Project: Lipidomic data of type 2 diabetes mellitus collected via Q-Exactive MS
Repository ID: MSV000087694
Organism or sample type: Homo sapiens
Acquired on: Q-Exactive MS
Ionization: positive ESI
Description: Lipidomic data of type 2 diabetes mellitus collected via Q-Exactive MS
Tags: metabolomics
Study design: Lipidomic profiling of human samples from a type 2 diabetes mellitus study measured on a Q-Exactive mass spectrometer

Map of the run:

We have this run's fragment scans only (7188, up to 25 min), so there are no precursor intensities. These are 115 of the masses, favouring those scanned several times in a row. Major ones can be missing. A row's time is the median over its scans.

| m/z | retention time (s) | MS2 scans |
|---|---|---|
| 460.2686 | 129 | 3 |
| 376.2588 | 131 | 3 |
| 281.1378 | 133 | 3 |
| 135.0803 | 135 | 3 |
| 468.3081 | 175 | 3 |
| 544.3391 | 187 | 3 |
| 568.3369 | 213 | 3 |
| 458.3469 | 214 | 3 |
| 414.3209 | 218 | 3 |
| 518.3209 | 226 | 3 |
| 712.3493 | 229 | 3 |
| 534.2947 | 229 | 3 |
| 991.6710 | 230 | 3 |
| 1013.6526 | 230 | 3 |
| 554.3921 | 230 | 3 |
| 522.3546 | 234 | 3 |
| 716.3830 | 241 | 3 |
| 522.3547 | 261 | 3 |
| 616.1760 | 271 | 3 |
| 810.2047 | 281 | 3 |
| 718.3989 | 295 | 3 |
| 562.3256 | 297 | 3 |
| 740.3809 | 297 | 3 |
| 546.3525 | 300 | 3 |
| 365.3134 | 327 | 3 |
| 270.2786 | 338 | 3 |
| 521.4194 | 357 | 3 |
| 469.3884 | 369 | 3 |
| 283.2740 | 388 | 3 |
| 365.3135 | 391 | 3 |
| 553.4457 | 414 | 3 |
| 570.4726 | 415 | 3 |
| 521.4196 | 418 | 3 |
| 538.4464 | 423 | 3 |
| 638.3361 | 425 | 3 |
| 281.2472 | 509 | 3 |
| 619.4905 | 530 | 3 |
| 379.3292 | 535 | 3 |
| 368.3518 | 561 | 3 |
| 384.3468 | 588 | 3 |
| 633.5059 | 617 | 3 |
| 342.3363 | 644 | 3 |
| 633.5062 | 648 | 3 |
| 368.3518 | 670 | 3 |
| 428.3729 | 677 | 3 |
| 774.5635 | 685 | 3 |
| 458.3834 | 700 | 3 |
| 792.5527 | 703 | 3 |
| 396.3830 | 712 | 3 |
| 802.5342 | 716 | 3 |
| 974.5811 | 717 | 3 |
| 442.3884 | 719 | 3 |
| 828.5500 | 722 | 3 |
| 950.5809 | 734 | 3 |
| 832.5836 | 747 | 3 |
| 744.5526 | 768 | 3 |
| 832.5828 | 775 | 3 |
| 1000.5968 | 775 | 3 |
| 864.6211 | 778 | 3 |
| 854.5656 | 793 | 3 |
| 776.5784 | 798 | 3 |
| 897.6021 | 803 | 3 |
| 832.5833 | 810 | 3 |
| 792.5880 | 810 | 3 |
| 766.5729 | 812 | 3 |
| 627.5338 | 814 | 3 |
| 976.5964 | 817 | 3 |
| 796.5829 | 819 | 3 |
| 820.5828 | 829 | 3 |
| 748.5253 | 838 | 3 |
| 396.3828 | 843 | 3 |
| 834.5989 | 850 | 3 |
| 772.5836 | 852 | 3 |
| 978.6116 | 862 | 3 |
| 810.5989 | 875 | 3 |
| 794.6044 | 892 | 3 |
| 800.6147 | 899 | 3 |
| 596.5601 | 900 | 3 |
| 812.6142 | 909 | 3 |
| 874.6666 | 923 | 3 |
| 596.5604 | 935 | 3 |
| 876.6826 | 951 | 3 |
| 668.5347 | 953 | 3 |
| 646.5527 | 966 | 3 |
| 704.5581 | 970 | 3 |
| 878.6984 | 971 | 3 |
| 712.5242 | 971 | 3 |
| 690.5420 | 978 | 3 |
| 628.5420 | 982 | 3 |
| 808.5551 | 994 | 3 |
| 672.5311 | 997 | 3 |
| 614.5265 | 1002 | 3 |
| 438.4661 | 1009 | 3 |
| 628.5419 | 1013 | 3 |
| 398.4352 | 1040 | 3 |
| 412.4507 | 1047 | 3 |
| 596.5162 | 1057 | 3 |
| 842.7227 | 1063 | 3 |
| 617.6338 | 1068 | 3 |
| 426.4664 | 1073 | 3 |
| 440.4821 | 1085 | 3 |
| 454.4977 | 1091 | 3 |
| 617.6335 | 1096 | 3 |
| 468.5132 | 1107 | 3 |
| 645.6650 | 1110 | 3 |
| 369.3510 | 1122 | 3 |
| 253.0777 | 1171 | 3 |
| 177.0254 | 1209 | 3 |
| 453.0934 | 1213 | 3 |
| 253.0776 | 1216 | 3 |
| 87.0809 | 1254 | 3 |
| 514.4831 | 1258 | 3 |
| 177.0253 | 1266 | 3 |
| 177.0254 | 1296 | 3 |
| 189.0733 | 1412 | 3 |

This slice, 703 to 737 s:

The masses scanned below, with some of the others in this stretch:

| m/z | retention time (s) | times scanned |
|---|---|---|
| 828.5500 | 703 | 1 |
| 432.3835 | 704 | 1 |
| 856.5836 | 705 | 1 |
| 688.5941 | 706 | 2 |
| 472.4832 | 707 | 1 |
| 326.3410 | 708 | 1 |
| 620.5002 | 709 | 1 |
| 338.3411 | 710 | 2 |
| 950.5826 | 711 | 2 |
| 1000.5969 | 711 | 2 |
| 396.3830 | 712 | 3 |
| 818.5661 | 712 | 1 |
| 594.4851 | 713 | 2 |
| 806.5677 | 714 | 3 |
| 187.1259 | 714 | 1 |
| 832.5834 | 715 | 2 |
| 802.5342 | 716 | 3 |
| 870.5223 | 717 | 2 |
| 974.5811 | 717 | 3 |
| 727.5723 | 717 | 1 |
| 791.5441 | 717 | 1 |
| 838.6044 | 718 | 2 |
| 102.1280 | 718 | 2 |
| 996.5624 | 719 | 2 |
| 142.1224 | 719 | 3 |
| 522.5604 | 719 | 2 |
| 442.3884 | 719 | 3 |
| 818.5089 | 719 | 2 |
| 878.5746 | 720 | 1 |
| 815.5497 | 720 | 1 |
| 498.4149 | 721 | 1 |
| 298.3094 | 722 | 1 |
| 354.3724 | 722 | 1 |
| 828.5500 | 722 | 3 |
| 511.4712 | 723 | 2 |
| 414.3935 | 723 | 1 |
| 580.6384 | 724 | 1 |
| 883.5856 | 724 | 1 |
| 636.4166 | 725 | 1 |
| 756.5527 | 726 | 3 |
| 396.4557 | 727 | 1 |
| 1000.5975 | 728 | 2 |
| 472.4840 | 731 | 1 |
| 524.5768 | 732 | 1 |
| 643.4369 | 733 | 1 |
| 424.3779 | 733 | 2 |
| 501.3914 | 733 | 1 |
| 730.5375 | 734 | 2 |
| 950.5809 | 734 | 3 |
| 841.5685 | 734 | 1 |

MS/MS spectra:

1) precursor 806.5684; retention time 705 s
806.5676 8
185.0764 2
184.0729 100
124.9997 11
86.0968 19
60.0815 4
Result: Fragments are those of a phosphatidylcholine. Mass fits PC 38:6, C46H80NO8P, as [M+H]+.
Annotated peaks:
  86.0968: C5H12N+
  124.9997: C2H6O4P+
  184.0729: C5H15NO4P+
  806.5676: C46H81NO8P+ precursor

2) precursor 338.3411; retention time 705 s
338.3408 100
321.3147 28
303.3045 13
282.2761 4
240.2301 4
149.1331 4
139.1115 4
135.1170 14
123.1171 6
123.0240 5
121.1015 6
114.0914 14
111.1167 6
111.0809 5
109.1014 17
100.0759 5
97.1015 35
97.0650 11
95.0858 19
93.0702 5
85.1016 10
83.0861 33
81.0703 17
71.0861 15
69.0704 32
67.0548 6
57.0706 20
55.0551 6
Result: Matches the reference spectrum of FA 22:1 amide: C22H43NO, ion [M+H]+.
Annotated peaks:
  55.0551: C4H7+
  57.0706: C4H9+
  67.0548: C5H7+
  69.0704: C5H9+
  71.0861: C5H11+
  81.0703: C6H9+
  83.0861: C6H11+
  85.1016: C6H13+
  93.0702: C7H9+
  95.0858: C7H11+
  97.0650: C6H9O+
  97.1015: C7H13+
  100.0759: C5H10NO+
  109.1014: C8H13+
  111.0809: C7H11O+
  111.1167: C8H15+
  114.0914: C6H12NO+
  121.1015: C9H13+
  123.1171: C9H15+
  135.1170: C10H15+
  139.1115: C9H15O+
  149.1331: C11H17+
  303.3045: C22H39+ (loss of H2O + NH3)
  338.3408: C22H44NO+ precursor

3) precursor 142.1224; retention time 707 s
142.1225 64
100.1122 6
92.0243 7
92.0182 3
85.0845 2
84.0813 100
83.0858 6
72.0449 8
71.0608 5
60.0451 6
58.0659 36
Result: Likely formula C8H15NO ([M+H]+, ion C8H16NO+).
Annotated peaks:
  58.0659: C3H8N+ (loss of C5H8O)
  60.0451: C2H6NO+ (loss of C6H10)
  72.0449: C3H6NO+ (loss of C5H10)
  83.0858: C6H11+ (loss of C2H5NO)
  84.0813: C5H10N+ (loss of C3H6O)
  100.1122: C6H14N+ (loss of C2H2O)
  142.1225: C8H16NO+ precursor

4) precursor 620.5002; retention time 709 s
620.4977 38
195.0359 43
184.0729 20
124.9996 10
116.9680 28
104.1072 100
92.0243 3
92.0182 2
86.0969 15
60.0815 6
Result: [M+H]+ of LPC O-26:1, C34H70NO6P.
Annotated peaks:
  60.0815: C3H10N+
  86.0969: C5H12N+
  104.1072: C5H14NO+
  124.9996: C2H6O4P+
  184.0729: C5H15NO4P+
  620.4977: C34H71NO6P+ precursor

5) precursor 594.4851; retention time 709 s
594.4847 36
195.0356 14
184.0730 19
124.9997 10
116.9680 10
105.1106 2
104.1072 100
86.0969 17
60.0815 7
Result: The ion is C32H69NO6P+. Class: Glycerophospholipids.
Annotated peaks:
  60.0815: C3H10N+
  86.0969: C5H12N+
  104.1072: C5H14NO+
  124.9997: C2H6O4P+
  184.0730: C5H15NO4P+
  594.4847: C32H69NO6P+ precursor

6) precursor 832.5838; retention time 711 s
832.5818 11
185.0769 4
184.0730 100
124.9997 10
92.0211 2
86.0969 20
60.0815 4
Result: [M+H]+ of PC 40:7, C48H82NO8P (rule-based lipid annotation).
Annotated peaks:
  86.0969: C5H12N+
  124.9997: C2H6O4P+
  184.0730: C5H15NO4P+
  832.5818: C48H83NO8P+ precursor

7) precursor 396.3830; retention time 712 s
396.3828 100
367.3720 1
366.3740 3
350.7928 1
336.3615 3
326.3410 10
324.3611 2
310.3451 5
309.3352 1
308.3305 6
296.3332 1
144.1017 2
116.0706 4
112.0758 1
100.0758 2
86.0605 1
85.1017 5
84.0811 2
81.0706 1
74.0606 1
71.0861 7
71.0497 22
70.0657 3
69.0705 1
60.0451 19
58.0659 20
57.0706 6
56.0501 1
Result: Ion formula probably C25H50NO2+.
Annotated peaks:
  57.0706: C4H9+
  58.0659: C3H8N+
  60.0451: C2H6NO+
  69.0705: C5H9+
  70.0657: C4H8N+
  71.0497: C4H7O+
  71.0861: C5H11+
  84.0811: C5H10N+
  85.1017: C6H13+
  100.0758: C5H10NO+
  116.0706: C5H10NO2+
  144.1017: C7H14NO2+
  366.3740: C24H48NO+ (loss of CH2O)
  396.3828: C25H50NO2+ precursor

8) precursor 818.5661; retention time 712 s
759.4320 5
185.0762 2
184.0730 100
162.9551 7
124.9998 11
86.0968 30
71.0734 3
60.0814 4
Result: The ion is C47H81NO8P+. Class: Glycerophospholipids.
Annotated peaks:
  86.0968: C5H12N+
  124.9998: C2H6O4P+
  184.0730: C5H15NO4P+

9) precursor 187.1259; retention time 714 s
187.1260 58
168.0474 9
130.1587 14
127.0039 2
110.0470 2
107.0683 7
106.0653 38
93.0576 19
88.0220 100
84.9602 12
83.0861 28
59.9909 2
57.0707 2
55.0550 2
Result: [M+H]+ of C9H18N2S; a weak lead is 3-cyclohexyl-1,1-dimethylthiourea, CN(C)C(=S)NC1CCCCC1 or something close to it.
Annotated peaks:
  83.0861: C6H11+
  88.0220: C3H6NS+ (loss of C6H13N)
  93.0576: C6H7N+•
  187.1260: C9H19N2S+ precursor
Candidates for C9H18N2S [M+H]+, with the chance of each:
  3-cyclohexyl-1,1-dimethylthiourea, CN(C)C(=S)NC1CCCCC1: 0.36
  none of these: 0.64

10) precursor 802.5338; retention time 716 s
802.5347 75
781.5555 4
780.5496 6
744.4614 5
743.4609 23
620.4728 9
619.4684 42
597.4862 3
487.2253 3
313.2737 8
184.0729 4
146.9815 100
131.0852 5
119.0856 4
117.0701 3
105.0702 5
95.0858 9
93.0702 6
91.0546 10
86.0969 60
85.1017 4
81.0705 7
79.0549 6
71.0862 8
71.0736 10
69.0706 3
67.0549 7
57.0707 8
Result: The ion is C44H78NNaO8P+. Class: Glycerophospholipids.
Annotated peaks:
  57.0707: C4H9+
  67.0549: C5H7+
  71.0862: C5H11+
  79.0549: C6H7+
  81.0705: C6H9+
  86.0969: C5H12N+
  91.0546: C7H7+
  93.0702: C7H9+
  95.0858: C7H11+
  105.0702: C8H9+
  131.0852: C10H11+
  146.9815: C2H5NaO4P+
  313.2737: C19H37O3+
  619.4684: C32H69NaO7P+
  802.5347: C44H78NNaO8P+ precursor

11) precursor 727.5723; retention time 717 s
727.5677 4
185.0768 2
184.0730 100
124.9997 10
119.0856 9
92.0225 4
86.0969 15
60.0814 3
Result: Lipid: SM 36:3;O2 (C41H79N2O6P, [M+H]+). Only the total of carbons and double bonds is known.
Annotated peaks:
  86.0969: C5H12N+
  119.0856: C9H11+
  124.9997: C2H6O4P+
  184.0730: C5H15NO4P+
  727.5677: C41H80N2O6P+ precursor

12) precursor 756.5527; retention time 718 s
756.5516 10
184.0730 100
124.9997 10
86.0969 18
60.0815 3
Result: phosphatidylcholine; PC 34:3; C42H78NO8P; [M+H]+. Only the total of carbons and double bonds is known.
Annotated peaks:
  86.0969: C5H12N+
  124.9997: C2H6O4P+
  184.0730: C5H15NO4P+
  756.5516: C42H79NO8P+ precursor

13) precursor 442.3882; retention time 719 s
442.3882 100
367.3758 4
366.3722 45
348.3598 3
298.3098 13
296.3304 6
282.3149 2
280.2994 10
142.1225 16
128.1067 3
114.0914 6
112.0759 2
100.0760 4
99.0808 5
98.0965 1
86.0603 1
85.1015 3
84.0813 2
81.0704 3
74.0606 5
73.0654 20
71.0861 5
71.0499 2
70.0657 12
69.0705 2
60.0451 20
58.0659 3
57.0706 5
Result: Likely formula C26H51NO4 ([M+H]+, ion C26H52NO4+).
Annotated peaks:
  57.0706: C4H9+
  58.0659: C3H8N+
  60.0451: C2H6NO+
  70.0657: C4H8N+
  71.0499: C4H7O+
  71.0861: C5H11+
  73.0654: C4H9O+
  74.0606: C3H8NO+
  81.0704: C6H9+
  84.0813: C5H10N+
  85.1015: C6H13+
  99.0808: C6H11O+
  100.0760: C5H10NO+
  114.0914: C6H12NO+
  128.1067: C7H14NO+
  142.1225: C8H16NO+
  442.3882: C26H52NO4+ precursor

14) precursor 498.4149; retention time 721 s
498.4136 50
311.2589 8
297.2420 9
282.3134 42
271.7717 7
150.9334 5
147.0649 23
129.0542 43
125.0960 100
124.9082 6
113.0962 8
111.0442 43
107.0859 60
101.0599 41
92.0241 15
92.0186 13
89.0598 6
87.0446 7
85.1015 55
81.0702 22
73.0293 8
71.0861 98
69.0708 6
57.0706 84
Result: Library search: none. No confident formula. Small ions: 125.0960 C8H13O+, 113.0962 C7H13O+, 111.0442 C6H7O2+, 107.0859 C8H11+, 101.0599 C5H9O2+, 92.0241 C4H2N3+, 89.0598 C4H9O2+, 87.0446 C4H7O2+, 85.1015 C6H13+, 81.0702 C6H9+, 71.0861 C5H11+.

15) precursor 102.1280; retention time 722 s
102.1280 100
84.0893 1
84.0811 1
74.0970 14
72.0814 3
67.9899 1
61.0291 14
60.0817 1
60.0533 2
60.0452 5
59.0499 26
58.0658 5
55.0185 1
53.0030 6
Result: Ion formula probably C6H16N+.

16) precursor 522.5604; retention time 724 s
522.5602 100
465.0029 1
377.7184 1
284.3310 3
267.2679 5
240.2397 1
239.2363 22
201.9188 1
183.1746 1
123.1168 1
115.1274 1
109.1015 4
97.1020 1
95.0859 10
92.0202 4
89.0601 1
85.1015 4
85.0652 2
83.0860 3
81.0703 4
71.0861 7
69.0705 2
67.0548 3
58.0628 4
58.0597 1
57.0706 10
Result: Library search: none. No confident formula. Small ions: 109.1015 C8H13+, 95.0859 C7H11+, 85.1015 C6H13+, 85.0652 C5H9O+, 83.0860 C6H11+, 81.0703 C6H9+, 71.0861 C5H11+, 69.0705 C5H9+, 67.0548 C5H7+.

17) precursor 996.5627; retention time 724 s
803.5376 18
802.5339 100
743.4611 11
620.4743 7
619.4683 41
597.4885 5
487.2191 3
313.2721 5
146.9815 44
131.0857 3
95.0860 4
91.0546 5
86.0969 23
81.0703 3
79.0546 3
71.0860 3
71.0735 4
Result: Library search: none. No confident formula. Small ions: 91.0546 C7H7+, 86.0969 C5H12N+.

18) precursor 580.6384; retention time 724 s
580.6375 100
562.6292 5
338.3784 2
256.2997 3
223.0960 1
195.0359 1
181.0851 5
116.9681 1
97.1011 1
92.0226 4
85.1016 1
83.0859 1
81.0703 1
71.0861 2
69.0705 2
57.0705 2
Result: The ion is C39H82NO+.
Annotated peaks:
  57.0705: C4H9+
  69.0705: C5H9+
  71.0861: C5H11+
  81.0703: C6H9+
  83.0859: C6H11+
  85.1016: C6H13+
  97.1011: C7H13+
  256.2997: C17H38N+
  338.3784: C23H48N+
  562.6292: C39H80N+ (loss of H2O)
  580.6375: C39H82NO+ precursor

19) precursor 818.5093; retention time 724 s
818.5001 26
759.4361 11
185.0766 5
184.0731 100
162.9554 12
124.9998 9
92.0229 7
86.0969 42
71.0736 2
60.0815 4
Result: Tentatively the lipid PC 36:5 (C44H78NO8P, [M+K]+). This ion alone may not settle the call.
Annotated peaks:
  86.0969: C5H12N+
  162.9554: C2H5KO4P+
  759.4361: C41H69KO8P+ (loss of C3H9N)

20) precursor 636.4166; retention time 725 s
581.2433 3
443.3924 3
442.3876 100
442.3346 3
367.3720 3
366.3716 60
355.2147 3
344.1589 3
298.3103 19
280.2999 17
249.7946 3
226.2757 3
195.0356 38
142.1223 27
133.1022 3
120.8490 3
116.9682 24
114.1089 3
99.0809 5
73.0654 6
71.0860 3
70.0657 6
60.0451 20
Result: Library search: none. No confident formula. Small ions: 99.0809 C6H11O+, 73.0654 C4H9O+, 70.0657 C4H8N+.

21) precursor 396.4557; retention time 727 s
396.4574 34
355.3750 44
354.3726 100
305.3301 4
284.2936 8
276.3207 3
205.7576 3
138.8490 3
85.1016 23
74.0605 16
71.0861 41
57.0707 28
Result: Ion formula probably C27H58N+. Some main peaks are unassigned, so the spectrum may be mixed.

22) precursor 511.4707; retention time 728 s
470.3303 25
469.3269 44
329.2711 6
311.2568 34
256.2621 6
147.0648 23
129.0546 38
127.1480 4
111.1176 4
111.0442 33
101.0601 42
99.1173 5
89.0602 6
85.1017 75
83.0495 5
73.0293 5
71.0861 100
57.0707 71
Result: The ion is C32H63O4+. Class: Fatty Acyls.
Annotated peaks:
  57.0707: C4H9+
  71.0861: C5H11+
  73.0293: C3H5O2+
  83.0495: C5H7O+
  85.1017: C6H13+
  99.1173: C7H15+
  101.0601: C5H9O2+
  111.0442: C6H7O2+
  129.0546: C6H9O3+
  147.0648: C6H11O4+

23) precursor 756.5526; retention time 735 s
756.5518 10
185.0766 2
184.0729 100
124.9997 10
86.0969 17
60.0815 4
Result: Level 3: PC 34:3 | C42H78NO8P | [M+H]+. Only the total of carbons and double bonds is known.
Annotated peaks:
  86.0969: C5H12N+
  124.9997: C2H6O4P+
  184.0729: C5H15NO4P+
  756.5518: C42H79NO8P+ precursor

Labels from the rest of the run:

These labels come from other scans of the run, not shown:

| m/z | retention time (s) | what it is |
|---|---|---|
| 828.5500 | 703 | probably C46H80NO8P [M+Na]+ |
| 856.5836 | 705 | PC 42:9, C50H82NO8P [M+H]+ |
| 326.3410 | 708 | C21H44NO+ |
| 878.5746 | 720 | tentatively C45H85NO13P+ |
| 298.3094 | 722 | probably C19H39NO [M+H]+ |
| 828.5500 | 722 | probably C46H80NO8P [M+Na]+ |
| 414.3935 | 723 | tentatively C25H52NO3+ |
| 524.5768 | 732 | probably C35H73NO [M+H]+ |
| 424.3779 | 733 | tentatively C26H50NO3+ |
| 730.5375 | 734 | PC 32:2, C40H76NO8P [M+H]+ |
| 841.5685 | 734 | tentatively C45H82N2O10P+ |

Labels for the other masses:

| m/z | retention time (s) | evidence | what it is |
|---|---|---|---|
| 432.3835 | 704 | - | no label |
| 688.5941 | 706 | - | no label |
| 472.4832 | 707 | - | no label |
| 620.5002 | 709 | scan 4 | LPC O-26:1, C34H70NO6P [M+H]+ |
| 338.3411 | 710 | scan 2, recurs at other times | putatively FA 22:1 amide, C22H43NO [M+H]+, usually a lab contaminant (perhaps background, or a peak's tail) |
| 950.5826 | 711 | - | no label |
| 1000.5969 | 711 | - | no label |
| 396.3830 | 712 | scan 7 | tentatively C25H50NO2+ |
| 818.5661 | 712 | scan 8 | C47H81NO8P+ |
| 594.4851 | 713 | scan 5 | C32H69NO6P+ |
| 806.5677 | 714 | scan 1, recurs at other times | PC 38:6, C46H80NO8P [M+H]+ (perhaps background, or a peak's tail) |
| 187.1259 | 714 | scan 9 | tentatively 3-cyclohexyl-1,1-dimethylthiourea or an isomer, C9H18N2S [M+H]+ |
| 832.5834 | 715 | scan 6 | PC 40:7, C48H82NO8P [M+H]+ |
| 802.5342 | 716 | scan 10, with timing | probably [M+Na]+ of the molecule that gives 818.5089 (tentatively PC 36:5) |
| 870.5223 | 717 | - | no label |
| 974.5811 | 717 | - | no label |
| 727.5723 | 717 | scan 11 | SM 36:3;O2, C41H79N2O6P [M+H]+ |
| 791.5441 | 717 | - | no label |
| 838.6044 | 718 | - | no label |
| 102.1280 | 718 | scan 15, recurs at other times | tentatively C6H16N+ (perhaps background, or a peak's tail) |
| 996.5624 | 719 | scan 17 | no label |
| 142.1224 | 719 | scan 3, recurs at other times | probably C8H15NO [M+H]+ (perhaps background, or a peak's tail) |
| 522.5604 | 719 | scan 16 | no label |
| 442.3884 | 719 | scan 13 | probably C26H51NO4 [M+H]+ |
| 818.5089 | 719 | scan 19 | tentatively PC 36:5, C44H78NO8P [M+K]+ |
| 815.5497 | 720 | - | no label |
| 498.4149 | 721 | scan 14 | no label |
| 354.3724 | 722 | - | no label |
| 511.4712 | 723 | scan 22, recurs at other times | C32H63O4+ (perhaps background, or a peak's tail) |
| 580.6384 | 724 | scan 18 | C39H82NO+ |
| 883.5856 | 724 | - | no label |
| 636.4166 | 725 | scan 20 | no label |
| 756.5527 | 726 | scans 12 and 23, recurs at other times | PC 34:3, C42H78NO8P [M+H]+ (perhaps background, or a peak's tail) |
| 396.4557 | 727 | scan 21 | tentatively C27H58N+ (the spectrum may be mixed) |
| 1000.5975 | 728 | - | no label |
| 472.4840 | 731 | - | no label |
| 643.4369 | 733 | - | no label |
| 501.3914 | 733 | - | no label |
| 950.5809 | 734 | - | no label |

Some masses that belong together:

- At 719 s, 2 masses probably come from one molecule, tentatively PC 36:5 (C44H78NO8P): 818.5089 [M+K]+ and 802.5342 [M+Na]+.